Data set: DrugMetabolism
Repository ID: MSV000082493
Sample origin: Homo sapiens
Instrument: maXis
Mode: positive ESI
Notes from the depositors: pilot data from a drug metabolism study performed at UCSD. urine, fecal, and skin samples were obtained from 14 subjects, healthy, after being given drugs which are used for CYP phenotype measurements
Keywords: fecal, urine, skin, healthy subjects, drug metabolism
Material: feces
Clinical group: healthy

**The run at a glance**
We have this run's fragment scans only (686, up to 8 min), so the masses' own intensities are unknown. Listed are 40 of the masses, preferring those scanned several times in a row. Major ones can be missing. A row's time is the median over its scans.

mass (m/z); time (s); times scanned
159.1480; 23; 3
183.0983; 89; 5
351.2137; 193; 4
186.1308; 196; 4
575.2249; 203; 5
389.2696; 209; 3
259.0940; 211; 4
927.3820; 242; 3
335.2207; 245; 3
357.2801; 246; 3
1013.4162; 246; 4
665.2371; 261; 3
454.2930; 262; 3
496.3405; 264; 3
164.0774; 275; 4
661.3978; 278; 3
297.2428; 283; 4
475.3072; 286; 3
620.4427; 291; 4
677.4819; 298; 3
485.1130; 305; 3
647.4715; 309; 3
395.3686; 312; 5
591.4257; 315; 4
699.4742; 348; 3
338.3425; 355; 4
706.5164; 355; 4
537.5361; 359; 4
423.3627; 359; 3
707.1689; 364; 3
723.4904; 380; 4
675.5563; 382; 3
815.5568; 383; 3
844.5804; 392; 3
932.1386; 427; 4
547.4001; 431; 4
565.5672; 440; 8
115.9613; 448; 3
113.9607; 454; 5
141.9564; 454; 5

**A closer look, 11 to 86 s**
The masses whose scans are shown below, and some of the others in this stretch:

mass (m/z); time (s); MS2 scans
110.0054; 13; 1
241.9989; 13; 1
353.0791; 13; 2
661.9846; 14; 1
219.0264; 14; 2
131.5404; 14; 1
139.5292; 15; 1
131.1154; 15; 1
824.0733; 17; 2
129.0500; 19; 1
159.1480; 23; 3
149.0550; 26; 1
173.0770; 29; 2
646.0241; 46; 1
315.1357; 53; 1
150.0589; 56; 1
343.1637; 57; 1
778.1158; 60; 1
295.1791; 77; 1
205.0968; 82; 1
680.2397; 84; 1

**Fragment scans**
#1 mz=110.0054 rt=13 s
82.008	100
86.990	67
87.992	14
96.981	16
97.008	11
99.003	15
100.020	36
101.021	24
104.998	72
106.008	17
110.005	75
Best ion formula, uncertain: C5H4NS+. Another ion of the same compound would help confirm this. Some main peaks are unassigned, so the spectrum may be mixed.

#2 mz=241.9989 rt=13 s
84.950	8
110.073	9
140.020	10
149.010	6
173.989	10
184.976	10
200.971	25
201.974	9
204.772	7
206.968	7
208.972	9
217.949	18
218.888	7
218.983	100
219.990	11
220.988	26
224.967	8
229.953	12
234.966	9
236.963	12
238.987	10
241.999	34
Reads as inorganic or metal-containing ion. This scan alone may not settle the call. (p = 0.78)

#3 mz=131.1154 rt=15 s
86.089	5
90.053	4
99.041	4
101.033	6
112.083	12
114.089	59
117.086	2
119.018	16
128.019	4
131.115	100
Mass differences fit NH3 to 114.089. Formula: undetermined. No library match.

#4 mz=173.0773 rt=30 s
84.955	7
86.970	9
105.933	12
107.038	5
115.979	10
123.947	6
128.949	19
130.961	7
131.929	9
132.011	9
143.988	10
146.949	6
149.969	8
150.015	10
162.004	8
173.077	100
Best ion formula, uncertain: C6H14NaO4+. Another ion of the same compound would help confirm this.

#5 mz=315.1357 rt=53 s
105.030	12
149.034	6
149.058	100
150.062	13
Candidate ion formulas, none certain: C17H19N2O4+, score 0.10. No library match.

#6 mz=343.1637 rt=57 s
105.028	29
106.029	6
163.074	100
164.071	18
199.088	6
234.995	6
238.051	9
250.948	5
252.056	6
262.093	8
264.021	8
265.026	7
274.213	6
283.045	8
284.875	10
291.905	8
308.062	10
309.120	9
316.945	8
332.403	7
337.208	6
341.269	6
Candidate ion formulas, none certain: C19H23N2O4+, score 0.27. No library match.

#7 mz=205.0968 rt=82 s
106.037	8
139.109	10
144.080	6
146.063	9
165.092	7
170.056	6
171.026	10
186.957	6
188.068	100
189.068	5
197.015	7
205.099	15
[M+H]+ of C11H12N2O2, probably Tryptophan, NC(Cc1c[nH]c2ccccc12)C(=O)O. (p = 0.70). Class: Indoles and derivatives.
Candidates for C11H12N2O2 [M+H]+, with the chance of each:
  Tryptophan, NC(Cc1c[nH]c2ccccc12)C(=O)O (0.70)
  none of these (0.30)
Fragment ions:
  188.068 C11H10NO2+ (NH3 lost)
  165.092 C10H13O2+ (CN2 lost)
  144.080 C10H10N+ (CH3NO2 lost)

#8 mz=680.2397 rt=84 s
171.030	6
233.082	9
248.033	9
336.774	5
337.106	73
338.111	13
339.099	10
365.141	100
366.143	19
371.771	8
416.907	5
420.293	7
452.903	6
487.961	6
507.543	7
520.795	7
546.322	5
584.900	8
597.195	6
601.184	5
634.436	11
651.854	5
Best ion formula, uncertain: C35H35N8O5S+. What was isolated is the M+1 isotope of that ion. (p = 0.56)

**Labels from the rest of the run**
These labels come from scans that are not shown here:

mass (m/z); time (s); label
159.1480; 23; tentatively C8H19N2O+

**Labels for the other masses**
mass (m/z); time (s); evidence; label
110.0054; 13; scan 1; tentatively C5H4NS+ (the spectrum may be mixed)
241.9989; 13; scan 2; probably an inorganic or metal-containing ion
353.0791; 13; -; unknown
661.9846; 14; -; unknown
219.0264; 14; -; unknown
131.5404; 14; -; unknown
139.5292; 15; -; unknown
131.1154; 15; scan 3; unknown
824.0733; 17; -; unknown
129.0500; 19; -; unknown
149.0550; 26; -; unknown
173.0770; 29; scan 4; tentatively C6H14NaO4+
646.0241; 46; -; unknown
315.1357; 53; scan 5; unknown
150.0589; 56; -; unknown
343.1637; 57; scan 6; unknown
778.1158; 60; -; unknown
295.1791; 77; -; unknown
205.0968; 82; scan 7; likely Tryptophan, C11H12N2O2 [M+H]+
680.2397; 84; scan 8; perhaps an isotope peak of C35H35N8O5S+